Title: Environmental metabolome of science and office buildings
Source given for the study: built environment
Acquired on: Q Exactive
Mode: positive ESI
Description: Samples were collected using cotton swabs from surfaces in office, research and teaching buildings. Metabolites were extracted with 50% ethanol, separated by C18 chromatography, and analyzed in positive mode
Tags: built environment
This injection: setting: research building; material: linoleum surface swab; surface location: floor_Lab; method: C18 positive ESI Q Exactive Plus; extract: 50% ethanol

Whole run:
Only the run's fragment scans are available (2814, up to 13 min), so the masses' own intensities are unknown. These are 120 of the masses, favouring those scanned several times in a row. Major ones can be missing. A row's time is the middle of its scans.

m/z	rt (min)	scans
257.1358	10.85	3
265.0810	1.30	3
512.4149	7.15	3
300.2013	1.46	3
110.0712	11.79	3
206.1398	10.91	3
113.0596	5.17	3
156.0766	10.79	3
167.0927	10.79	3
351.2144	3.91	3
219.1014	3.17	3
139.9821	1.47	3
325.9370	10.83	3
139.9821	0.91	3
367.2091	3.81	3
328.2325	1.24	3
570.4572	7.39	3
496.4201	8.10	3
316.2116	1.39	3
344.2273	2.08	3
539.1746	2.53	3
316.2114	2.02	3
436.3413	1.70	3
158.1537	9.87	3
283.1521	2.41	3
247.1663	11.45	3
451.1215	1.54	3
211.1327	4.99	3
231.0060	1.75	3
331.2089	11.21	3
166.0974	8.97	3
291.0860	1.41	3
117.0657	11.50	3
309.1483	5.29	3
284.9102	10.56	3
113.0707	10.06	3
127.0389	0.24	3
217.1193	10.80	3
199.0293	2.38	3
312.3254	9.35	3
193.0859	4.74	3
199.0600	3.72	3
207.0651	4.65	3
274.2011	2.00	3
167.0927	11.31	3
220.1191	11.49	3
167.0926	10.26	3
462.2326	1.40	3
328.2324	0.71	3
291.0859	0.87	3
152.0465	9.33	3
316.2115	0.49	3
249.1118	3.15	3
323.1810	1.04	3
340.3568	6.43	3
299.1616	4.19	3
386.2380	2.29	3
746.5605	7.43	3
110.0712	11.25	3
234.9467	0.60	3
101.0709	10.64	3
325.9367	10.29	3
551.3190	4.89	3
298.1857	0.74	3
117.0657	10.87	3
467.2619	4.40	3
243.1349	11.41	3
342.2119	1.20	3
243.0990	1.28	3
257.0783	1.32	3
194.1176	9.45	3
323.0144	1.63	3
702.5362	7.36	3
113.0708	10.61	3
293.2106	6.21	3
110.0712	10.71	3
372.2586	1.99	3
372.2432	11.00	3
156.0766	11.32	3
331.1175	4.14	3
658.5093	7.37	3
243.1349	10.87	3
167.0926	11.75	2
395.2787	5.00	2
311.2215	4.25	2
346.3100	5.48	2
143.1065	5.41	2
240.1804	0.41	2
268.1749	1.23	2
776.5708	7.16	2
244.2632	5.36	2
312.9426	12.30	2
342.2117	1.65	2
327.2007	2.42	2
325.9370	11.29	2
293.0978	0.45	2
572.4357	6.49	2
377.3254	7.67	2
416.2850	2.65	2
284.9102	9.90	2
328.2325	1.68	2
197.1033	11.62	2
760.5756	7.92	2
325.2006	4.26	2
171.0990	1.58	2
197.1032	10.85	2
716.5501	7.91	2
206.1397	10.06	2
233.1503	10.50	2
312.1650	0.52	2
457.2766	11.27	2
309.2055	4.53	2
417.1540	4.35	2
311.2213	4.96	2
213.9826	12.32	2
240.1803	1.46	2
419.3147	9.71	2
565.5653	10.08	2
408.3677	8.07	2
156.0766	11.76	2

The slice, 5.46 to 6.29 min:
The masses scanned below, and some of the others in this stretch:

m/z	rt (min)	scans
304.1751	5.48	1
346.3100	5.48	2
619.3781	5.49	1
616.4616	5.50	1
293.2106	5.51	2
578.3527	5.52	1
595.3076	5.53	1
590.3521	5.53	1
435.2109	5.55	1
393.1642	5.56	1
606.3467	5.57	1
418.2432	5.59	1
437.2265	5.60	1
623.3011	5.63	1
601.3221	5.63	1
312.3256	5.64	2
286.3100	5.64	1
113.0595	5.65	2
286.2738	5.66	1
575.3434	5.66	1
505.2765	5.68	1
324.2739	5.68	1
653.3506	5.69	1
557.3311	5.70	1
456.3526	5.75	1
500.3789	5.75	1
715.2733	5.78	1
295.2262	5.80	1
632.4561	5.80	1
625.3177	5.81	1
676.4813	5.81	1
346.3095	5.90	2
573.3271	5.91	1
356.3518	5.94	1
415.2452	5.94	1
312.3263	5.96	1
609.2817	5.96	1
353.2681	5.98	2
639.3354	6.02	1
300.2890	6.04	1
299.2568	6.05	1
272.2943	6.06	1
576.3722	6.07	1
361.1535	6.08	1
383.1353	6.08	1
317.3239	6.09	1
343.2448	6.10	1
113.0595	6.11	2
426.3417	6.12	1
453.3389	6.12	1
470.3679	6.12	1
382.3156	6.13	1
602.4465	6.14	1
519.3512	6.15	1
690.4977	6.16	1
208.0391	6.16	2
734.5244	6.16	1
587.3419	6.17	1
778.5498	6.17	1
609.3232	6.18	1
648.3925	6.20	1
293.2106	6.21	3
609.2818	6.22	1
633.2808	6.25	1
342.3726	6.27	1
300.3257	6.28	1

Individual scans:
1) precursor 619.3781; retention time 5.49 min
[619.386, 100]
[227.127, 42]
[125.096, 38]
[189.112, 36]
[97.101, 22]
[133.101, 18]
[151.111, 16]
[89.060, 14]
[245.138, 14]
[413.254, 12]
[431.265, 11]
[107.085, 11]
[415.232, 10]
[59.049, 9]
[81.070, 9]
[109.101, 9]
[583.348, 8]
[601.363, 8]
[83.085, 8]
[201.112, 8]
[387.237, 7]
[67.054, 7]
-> By mass alone: 151.111 C10H15O+, 133.101 C10H13+, 125.096 C8H13O+, 109.101 C8H13+, 107.085 C8H11+, 97.101 C7H13+, 89.060 C4H9O2+, 83.085 C6H11+, 81.070 C6H9+, 67.054 C5H7+, 59.049 C3H7O+. Commonly read as 89.060 (polyethylene glycol unit), though other structures fit.

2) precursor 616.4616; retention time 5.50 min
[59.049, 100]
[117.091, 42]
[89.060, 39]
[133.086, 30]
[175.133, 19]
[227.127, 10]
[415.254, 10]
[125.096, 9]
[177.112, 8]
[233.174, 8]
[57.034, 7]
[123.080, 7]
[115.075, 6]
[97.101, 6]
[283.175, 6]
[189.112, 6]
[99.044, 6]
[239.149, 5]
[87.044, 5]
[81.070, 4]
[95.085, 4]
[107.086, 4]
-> Tentative composition C30H66NO11+. Another ion of the same compound would help confirm this. Confidence 0.89.
Peaks:
57.034: C3H5O+
59.049: C3H7O+
81.070: C6H9+
87.044: C4H7O2+
89.060: C4H9O2+
95.085: C7H11+
97.101: C7H13+
99.044: C5H7O2+
107.086: C8H11+
115.075: C6H11O2+
117.091: C6H13O2+
123.080: C8H11O+
125.096: C8H13O+
133.086: C6H13O3+
175.133: C9H19O3+
177.112: C8H17O4+
189.112: C9H17O4+
227.127: C12H19O4+
233.174: C12H25O4+
239.149: C10H23O6+
283.175: C12H27O7+
415.254: C18H39O10+

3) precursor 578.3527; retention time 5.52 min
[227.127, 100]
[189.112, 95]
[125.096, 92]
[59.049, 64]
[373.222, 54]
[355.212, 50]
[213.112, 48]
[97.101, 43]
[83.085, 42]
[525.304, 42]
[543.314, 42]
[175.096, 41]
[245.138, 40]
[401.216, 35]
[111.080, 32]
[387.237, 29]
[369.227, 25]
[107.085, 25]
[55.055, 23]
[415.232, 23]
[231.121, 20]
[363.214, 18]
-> Tentative composition C28H52NO11+.
Peaks:
55.055: C4H7+
59.049: C3H7O+
83.085: C6H11+
97.101: C7H13+
107.085: C8H11+
111.080: C7H11O+
125.096: C8H13O+
175.096: C8H15O4+
189.112: C9H17O4+
213.112: C11H17O4+
227.127: C12H19O4+
245.138: C12H21O5+
355.212: C19H31O6+
369.227: C20H33O6+
373.222: C19H33O7+
387.237: C20H35O7+
401.216: C20H33O8+
415.232: C21H35O8+
525.304: C28H45O9+ (loss of 2 H2O + NH3)
543.314: C28H47O10+ (loss of H2O + NH3)

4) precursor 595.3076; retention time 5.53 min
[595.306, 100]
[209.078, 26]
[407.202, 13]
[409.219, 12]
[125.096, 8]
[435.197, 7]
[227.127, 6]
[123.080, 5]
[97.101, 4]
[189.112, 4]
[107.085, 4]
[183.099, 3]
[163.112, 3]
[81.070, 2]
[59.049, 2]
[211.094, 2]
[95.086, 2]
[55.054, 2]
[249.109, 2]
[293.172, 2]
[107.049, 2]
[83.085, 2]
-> Tentative composition C29H48NaO11+.
Peaks:
55.054: C4H7+
59.049: C3H7O+
81.070: C6H9+
83.085: C6H11+
95.086: C7H11+
97.101: C7H13+
107.049: C7H7O+
107.085: C8H11+
123.080: C8H11O+
125.096: C8H13O+
163.112: C11H15O+
183.099: C8H16NaO3+
189.112: C9H17O4+
209.078: C9H14NaO4+
211.094: C9H16NaO4+
227.127: C12H19O4+
249.109: C12H18NaO4+
293.172: C15H26NaO4+
409.219: C20H34NaO7+
595.306: C29H48NaO11+ precursor

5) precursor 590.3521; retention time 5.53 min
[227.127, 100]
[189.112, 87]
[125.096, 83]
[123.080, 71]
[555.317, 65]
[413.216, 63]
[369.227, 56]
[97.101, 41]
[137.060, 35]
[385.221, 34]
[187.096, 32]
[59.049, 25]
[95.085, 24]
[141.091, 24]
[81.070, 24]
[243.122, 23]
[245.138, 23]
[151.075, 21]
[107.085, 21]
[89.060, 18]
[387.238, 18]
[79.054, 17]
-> Tentative composition C29H52NO11+. Confidence 0.67.
Peaks:
59.049: C3H7O+
79.054: C6H7+
81.070: C6H9+
89.060: C4H9O2+
95.085: C7H11+
97.101: C7H13+
107.085: C8H11+
123.080: C8H11O+
125.096: C8H13O+
137.060: C8H9O2+
141.091: C8H13O2+
151.075: C9H11O2+
187.096: C9H15O4+
189.112: C9H17O4+
227.127: C12H19O4+
243.122: C12H19O5+
245.138: C12H21O5+
369.227: C20H33O6+
385.221: C20H33O7+
387.238: C20H35O7+
413.216: C21H33O8+
555.317: C29H47O10+ (loss of H2O + NH3)

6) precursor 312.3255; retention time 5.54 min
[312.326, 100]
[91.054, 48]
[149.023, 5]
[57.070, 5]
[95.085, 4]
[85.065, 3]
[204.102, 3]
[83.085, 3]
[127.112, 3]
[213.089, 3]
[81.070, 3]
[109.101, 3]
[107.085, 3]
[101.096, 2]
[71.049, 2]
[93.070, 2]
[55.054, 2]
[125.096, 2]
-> Tentative composition C20H42NO+. This scan alone may not settle the call.

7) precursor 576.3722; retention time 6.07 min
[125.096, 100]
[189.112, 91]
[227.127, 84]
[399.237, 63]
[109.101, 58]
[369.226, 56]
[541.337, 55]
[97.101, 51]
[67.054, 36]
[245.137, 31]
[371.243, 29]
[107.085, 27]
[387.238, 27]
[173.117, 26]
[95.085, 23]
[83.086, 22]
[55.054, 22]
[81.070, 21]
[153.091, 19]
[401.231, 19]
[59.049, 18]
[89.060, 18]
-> Tentative composition C29H54NO10+.
Peaks:
55.054: C4H7+
59.049: C3H7O+
67.054: C5H7+
81.070: C6H9+
83.086: C6H11+
89.060: C4H9O2+
95.085: C7H11+
97.101: C7H13+
107.085: C8H11+
109.101: C8H13+
125.096: C8H13O+
153.091: C9H13O2+
173.117: C9H17O3+
189.112: C9H17O4+
227.127: C12H19O4+
245.137: C12H21O5+
369.226: C20H33O6+
371.243: C20H35O6+
387.238: C20H35O7+
399.237: C21H35O7+
541.337: C29H49O9+ (loss of H2O + NH3)

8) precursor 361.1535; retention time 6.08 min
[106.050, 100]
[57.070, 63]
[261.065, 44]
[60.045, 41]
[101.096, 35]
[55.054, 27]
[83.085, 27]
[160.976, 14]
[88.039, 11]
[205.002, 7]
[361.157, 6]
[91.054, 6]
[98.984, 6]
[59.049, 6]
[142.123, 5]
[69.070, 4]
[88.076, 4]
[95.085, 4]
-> Tentative formulas, best first: C14H25N4O5S+, score 0.33; C22H21N2O3+, score 0.11. By mass alone: 106.050 C3H8NO3+, 101.096 C6H13O+, 91.054 C7H7+, 88.039 C3H6NO2+, 83.085 C6H11+, 60.045 C2H6NO+, 59.049 C3H7O+, 57.070 C4H9+, 55.054 C4H7+.

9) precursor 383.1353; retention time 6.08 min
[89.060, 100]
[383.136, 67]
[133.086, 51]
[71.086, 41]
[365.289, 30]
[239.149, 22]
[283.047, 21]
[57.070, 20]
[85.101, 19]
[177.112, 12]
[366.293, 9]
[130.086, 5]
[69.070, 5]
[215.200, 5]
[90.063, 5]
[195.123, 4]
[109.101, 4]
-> By mass alone: 133.086 C6H13O3+, 130.086 C6H12NO2+, 89.060 C4H9O2+, 85.101 C6H13+, 71.086 C5H11+, 69.070 C5H9+, 57.070 C4H9+. Commonly read as 133.086 (polyethylene glycol unit), 89.060 (polyethylene glycol unit), though other structures fit.

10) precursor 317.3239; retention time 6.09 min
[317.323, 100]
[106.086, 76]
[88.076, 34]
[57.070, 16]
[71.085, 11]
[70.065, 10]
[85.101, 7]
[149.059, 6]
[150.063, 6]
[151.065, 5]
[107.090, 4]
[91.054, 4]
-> By mass alone: 106.086 C4H12NO2+, 91.054 C7H7+, 88.076 C4H10NO+, 85.101 C6H13+, 71.085 C5H11+, 70.065 C4H8N+, 57.070 C4H9+.

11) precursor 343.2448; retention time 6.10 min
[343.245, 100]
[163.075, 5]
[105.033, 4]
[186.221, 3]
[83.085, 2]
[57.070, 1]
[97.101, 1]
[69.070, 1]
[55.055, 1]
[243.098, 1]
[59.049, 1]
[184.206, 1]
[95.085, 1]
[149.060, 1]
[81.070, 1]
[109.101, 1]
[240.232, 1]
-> The ion is C17H36NaO5+. Another ion of the same compound would help confirm this.

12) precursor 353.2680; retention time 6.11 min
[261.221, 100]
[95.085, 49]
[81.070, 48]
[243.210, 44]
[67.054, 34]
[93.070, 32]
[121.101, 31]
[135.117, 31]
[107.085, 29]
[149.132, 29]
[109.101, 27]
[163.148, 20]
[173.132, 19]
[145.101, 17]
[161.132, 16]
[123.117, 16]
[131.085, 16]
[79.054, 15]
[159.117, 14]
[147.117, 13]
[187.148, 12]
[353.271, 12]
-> Tentatively the lipid MG 18:3 (C21H36O4, [M+H]+). Confidence 0.51.
Peaks:
67.054: C5H7+
79.054: C6H7+
81.070: C6H9+
93.070: C7H9+
95.085: C7H11+
107.085: C8H11+
109.101: C8H13+
121.101: C9H13+
123.117: C9H15+
131.085: C10H11+
135.117: C10H15+
145.101: C11H13+
147.117: C11H15+
149.132: C11H17+
159.117: C12H15+
161.132: C12H17+
163.148: C12H19+
173.132: C13H17+
187.148: C14H19+
243.210: C18H27+
261.221: C18H29O+ (loss of C3H8O3)
353.271: C21H37O4+ precursor

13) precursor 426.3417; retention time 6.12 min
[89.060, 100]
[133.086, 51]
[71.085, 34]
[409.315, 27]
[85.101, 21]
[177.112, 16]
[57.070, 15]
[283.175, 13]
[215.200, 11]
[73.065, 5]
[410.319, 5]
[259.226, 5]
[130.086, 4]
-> Tentatively CCCCCCCCCOCCOCCOCCOCCOCCOCCO or a related isomer (C21H44O7, [M+NH4]+). Confidence 0.51. Class: Organooxygen compounds.
Ranked candidates for C21H44O7 [M+NH4]+:
0.37 CCCCCCCCCOCCOCCOCCOCCOCCOCCO
0.04 CC(C)CCCCCCOCCOCCOCCOCCOCCOCCO (in silico)
0.59 other
Peaks:
57.070: C4H9+
71.085: C5H11+
73.065: C4H9O+
85.101: C6H13+
89.060: C4H9O2+
133.086: C6H13O3+
177.112: C8H17O4+
215.200: C13H27O2+
283.175: C12H27O7+
409.315: C21H45O7+ (loss of NH3)

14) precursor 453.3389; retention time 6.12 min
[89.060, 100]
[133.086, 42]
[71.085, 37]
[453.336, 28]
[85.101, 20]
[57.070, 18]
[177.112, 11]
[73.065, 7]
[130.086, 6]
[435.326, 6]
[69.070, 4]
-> By mass alone: 133.086 C6H13O3+, 130.086 C6H12NO2+, 89.060 C4H9O2+, 85.101 C6H13+, 73.065 C4H9O+, 71.085 C5H11+, 57.070 C4H9+. Commonly read as 133.086 (polyethylene glycol unit), 89.060 (polyethylene glycol unit), though other structures fit.

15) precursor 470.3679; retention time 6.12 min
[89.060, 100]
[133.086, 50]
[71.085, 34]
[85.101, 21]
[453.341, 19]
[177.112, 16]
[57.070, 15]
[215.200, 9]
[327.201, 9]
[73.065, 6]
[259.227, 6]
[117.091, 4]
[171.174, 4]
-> Tentatively CCCCCCCCCOCCOCCOCCOCCOCCOCCOCCO or a related isomer (C23H48O8, [M+NH4]+). Confidence 0.52. Class: Organooxygen compounds.
Ranked candidates for C23H48O8 [M+NH4]+:
0.41 CCCCCCCCCOCCOCCOCCOCCOCCOCCOCCO
0.03 CCC(C)CCCCCOCCOCCOCCOCCOCCOCCOCCO (in silico)
0.03 CC(C)CCCCCCOCCOCCOCCOCCOCCOCCOCCO (in silico)
0.53 other
Peaks:
57.070: C4H9+
71.085: C5H11+
73.065: C4H9O+
85.101: C6H13+
89.060: C4H9O2+
117.091: C6H13O2+
133.086: C6H13O3+
171.174: C11H23O+
177.112: C8H17O4+
215.200: C13H27O2+
327.201: C14H31O8+
453.341: C23H49O8+ (loss of NH3)

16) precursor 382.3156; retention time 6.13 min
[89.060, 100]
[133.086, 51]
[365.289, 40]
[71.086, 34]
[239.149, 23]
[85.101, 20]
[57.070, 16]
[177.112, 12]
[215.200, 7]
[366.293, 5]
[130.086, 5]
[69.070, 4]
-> Tentatively 3,6,9,12,15-Pentaoxatetracosan-1-ol, CCCCCCCCCOCCOCCOCCOCCOCCO or a related isomer (C19H40O6, [M+NH4]+). Confidence 0.51.
Ranked candidates for C19H40O6 [M+NH4]+:
0.31 3,6,9,12,15-Pentaoxatetracosan-1-ol, CCCCCCCCCOCCOCCOCCOCCOCCO
0.06 CC(C)CCCCCCOCCOCCOCCOCCOCCO
0.05 CCC(C)CCCCCOCCOCCOCCOCCOCCO
0.58 other
Peaks:
57.070: C4H9+
69.070: C5H9+
71.086: C5H11+
85.101: C6H13+
89.060: C4H9O2+
133.086: C6H13O3+
177.112: C8H17O4+
239.149: C10H23O6+
365.289: C19H41O6+ (loss of NH3)

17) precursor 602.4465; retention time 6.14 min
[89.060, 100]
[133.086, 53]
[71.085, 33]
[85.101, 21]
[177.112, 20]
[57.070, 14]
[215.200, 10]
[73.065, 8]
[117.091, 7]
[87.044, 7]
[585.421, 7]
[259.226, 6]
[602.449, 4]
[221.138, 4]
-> [M+NH4]+ of C29H60O11; best candidate, uncertain: CCCCCCCCCOCCOCCOCCOCCOCCOCCOCCOCCOCCOCCO. Confidence 0.60. Class: Organooxygen compounds.
Ranked candidates for C29H60O11 [M+NH4]+:
0.60 CCCCCCCCCOCCOCCOCCOCCOCCOCCOCCOCCOCCOCCO
0.40 other
Peaks:
57.070: C4H9+
71.085: C5H11+
73.065: C4H9O+
85.101: C6H13+
87.044: C4H7O2+
89.060: C4H9O2+
117.091: C6H13O2+
133.086: C6H13O3+
177.112: C8H17O4+
215.200: C13H27O2+
221.138: C10H21O5+
259.226: C15H31O3+
585.421: C29H61O11+ (loss of NH3)
602.449: C29H64NO11+ precursor

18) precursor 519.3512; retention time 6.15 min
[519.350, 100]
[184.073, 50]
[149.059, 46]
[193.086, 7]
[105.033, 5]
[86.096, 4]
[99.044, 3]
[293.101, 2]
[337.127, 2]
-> Tentative formulas, best first: C26H48N4NaO5+, score 0.11. By mass alone: 99.044 C5H7O2+, 86.096 C5H12N+.

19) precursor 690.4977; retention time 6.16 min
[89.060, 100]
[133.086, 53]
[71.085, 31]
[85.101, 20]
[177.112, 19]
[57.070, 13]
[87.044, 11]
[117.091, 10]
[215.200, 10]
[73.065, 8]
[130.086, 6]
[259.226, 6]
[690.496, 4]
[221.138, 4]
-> [M+NH4]+ of C33H68O13; best candidate, uncertain: CCCCCCCCCOCCOCCOCCOCCOCCOCCOCCOCCOCCOCCOCCOCCO. Confidence 0.53.
Ranked candidates for C33H68O13 [M+NH4]+:
0.53 CCCCCCCCCOCCOCCOCCOCCOCCOCCOCCOCCOCCOCCOCCOCCO
0.47 other
Peaks:
57.070: C4H9+
71.085: C5H11+
73.065: C4H9O+
85.101: C6H13+
87.044: C4H7O2+
89.060: C4H9O2+
117.091: C6H13O2+
133.086: C6H13O3+
177.112: C8H17O4+
215.200: C13H27O2+
221.138: C10H21O5+
259.226: C15H31O3+
690.496: C33H72NO13+ precursor

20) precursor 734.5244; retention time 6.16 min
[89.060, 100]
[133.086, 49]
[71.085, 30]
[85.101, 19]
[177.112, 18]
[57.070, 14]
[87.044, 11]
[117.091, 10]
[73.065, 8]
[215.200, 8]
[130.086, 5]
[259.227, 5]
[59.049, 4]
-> Tentatively CCCCCCCCCOCCOCCOCCOCCOCCOCCOCCOCCOCCOCCOCCOCCOCCO or a related isomer (C35H72O14, [M+NH4]+). Confidence 0.52.
Ranked candidates for C35H72O14 [M+NH4]+:
0.40 CCCCCCCCCOCCOCCOCCOCCOCCOCCOCCOCCOCCOCCOCCOCCOCCO
0.60 other
Peaks:
57.070: C4H9+
59.049: C3H7O+
71.085: C5H11+
73.065: C4H9O+
85.101: C6H13+
87.044: C4H7O2+
89.060: C4H9O2+
117.091: C6H13O2+
133.086: C6H13O3+
177.112: C8H17O4+
215.200: C13H27O2+
259.227: C15H31O3+

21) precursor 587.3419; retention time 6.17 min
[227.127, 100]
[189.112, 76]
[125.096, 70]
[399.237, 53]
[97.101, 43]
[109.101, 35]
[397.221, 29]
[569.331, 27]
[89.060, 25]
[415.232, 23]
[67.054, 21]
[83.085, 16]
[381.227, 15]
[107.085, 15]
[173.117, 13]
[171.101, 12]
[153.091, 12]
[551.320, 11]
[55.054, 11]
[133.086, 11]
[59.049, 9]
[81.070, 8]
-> Tentative composition C30H51O11+. Confidence 0.62.
Peaks:
55.054: C4H7+
59.049: C3H7O+
67.054: C5H7+
81.070: C6H9+
83.085: C6H11+
89.060: C4H9O2+
97.101: C7H13+
107.085: C8H11+
109.101: C8H13+
125.096: C8H13O+
133.086: C6H13O3+
153.091: C9H13O2+
171.101: C9H15O3+
173.117: C9H17O3+
189.112: C9H17O4+
227.127: C12H19O4+
381.227: C21H33O6+
397.221: C21H33O7+
399.237: C21H35O7+
415.232: C21H35O8+
551.320: C30H47O9+ (loss of 2 H2O)
569.331: C30H49O10+ (loss of H2O)

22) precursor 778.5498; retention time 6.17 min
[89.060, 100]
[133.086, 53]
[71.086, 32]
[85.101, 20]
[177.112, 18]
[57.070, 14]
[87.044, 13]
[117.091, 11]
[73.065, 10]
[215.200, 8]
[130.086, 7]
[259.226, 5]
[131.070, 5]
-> Tentatively CCCCCCCCCOCCOCCOCCOCCOCCOCCOCCOCCOCCOCCOCCOCCOCCOCCO or a related isomer (C37H76O15, [M+NH4]+). Confidence 0.50.
Ranked candidates for C37H76O15 [M+NH4]+:
0.38 CCCCCCCCCOCCOCCOCCOCCOCCOCCOCCOCCOCCOCCOCCOCCOCCOCCO
0.62 other
Peaks:
57.070: C4H9+
71.086: C5H11+
73.065: C4H9O+
85.101: C6H13+
87.044: C4H7O2+
89.060: C4H9O2+
117.091: C6H13O2+
131.070: C6H11O3+
133.086: C6H13O3+
177.112: C8H17O4+
215.200: C13H27O2+
259.226: C15H31O3+

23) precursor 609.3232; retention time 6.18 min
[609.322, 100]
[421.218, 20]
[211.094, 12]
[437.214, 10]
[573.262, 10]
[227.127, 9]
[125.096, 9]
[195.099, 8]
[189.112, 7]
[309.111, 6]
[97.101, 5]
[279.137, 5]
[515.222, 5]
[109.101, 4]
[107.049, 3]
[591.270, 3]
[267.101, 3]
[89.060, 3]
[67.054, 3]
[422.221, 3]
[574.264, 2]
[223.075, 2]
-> Tentative composition C30H50NaO11+.
Peaks:
67.054: C5H7+
89.060: C4H9O2+
97.101: C7H13+
107.049: C7H7O+
109.101: C8H13+
125.096: C8H13O+
189.112: C9H17O4+
195.099: C9H16NaO3+
211.094: C9H16NaO4+
223.075: C15H11O2+
227.127: C12H19O4+
267.101: C17H15O3+
279.137: C19H19O2+
309.111: C19H17O4+
421.218: C21H34NaO7+
437.214: C21H34NaO8+
609.322: C30H50NaO11+ precursor

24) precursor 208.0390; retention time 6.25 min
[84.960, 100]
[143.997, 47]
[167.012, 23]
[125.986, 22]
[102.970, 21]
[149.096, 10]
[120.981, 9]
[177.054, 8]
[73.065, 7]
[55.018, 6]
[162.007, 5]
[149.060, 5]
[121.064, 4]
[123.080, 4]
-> Likely calcium adduct ion: CaC7H10N3O2+. Confidence 0.63.

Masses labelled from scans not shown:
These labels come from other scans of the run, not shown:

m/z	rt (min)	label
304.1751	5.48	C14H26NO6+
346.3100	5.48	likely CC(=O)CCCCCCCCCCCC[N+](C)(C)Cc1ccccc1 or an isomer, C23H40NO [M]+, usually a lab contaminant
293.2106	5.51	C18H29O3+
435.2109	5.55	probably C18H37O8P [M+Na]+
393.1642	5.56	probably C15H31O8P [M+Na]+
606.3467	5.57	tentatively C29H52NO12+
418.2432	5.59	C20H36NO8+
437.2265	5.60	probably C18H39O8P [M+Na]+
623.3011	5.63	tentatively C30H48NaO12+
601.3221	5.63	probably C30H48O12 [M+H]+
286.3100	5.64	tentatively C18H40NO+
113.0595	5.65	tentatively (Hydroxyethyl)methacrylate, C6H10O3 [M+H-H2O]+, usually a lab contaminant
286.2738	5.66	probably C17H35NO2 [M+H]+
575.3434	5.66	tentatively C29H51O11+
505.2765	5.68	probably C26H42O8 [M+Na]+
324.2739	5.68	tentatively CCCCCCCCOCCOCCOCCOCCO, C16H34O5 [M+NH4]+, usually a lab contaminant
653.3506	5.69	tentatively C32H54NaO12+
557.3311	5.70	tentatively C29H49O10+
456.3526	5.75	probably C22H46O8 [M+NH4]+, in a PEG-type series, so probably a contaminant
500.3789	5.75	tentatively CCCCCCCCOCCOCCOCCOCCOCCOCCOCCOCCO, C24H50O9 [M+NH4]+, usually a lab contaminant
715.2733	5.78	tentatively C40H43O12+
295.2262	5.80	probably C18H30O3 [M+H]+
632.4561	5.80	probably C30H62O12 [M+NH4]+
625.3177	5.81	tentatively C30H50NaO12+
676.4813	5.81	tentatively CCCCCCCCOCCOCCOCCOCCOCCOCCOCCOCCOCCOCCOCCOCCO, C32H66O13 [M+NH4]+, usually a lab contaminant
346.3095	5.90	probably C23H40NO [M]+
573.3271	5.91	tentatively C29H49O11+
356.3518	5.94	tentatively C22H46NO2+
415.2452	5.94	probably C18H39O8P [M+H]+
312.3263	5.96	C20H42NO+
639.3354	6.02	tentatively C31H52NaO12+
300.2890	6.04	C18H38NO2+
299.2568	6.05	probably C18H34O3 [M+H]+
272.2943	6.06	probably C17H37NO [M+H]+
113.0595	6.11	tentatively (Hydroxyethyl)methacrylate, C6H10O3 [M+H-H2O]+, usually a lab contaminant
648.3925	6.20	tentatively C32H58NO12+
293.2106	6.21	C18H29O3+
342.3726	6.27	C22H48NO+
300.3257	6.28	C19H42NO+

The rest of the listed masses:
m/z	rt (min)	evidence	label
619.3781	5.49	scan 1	unknown
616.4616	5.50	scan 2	tentatively C30H66NO11+
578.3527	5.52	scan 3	tentatively C28H52NO11+
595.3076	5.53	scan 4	tentatively C29H48NaO11+
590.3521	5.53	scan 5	tentatively C29H52NO11+
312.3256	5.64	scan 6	tentatively C20H42NO+
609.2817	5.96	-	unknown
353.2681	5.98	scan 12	tentatively MG 18:3, C21H36O4 [M+H]+
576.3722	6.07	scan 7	tentatively C29H54NO10+
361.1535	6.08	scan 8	unknown
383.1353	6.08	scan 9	unknown
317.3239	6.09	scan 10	unknown
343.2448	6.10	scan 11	probably C17H36NaO5+
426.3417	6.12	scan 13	tentatively CCCCCCCCCOCCOCCOCCOCCOCCOCCO or an isomer, C21H44O7 [M+NH4]+, usually a lab contaminant
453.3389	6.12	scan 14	unknown
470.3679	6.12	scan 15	tentatively CCCCCCCCCOCCOCCOCCOCCOCCOCCOCCO or an isomer, C23H48O8 [M+NH4]+, usually a lab contaminant
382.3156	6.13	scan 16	tentatively 3,6,9,12,15-Pentaoxatetracosan-1-ol or an isomer, C19H40O6 [M+NH4]+, usually a lab contaminant
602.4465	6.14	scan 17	tentatively CCCCCCCCCOCCOCCOCCOCCOCCOCCOCCOCCOCCOCCO, C29H60O11 [M+NH4]+, usually a lab contaminant
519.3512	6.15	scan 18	unknown
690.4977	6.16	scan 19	tentatively CCCCCCCCCOCCOCCOCCOCCOCCOCCOCCOCCOCCOCCOCCOCCO, C33H68O13 [M+NH4]+, usually a lab contaminant
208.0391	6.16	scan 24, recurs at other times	probably a calcium adduct ion (perhaps background, or a peak's tail)
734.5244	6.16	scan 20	tentatively CCCCCCCCCOCCOCCOCCOCCOCCOCCOCCOCCOCCOCCOCCOCCOCCO or an isomer, C35H72O14 [M+NH4]+, usually a lab contaminant
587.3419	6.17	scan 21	tentatively C30H51O11+
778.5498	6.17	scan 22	tentatively CCCCCCCCCOCCOCCOCCOCCOCCOCCOCCOCCOCCOCCOCCOCCOCCOCCO or an isomer, C37H76O15 [M+NH4]+, usually a lab contaminant
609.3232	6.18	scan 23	tentatively C30H50NaO11+
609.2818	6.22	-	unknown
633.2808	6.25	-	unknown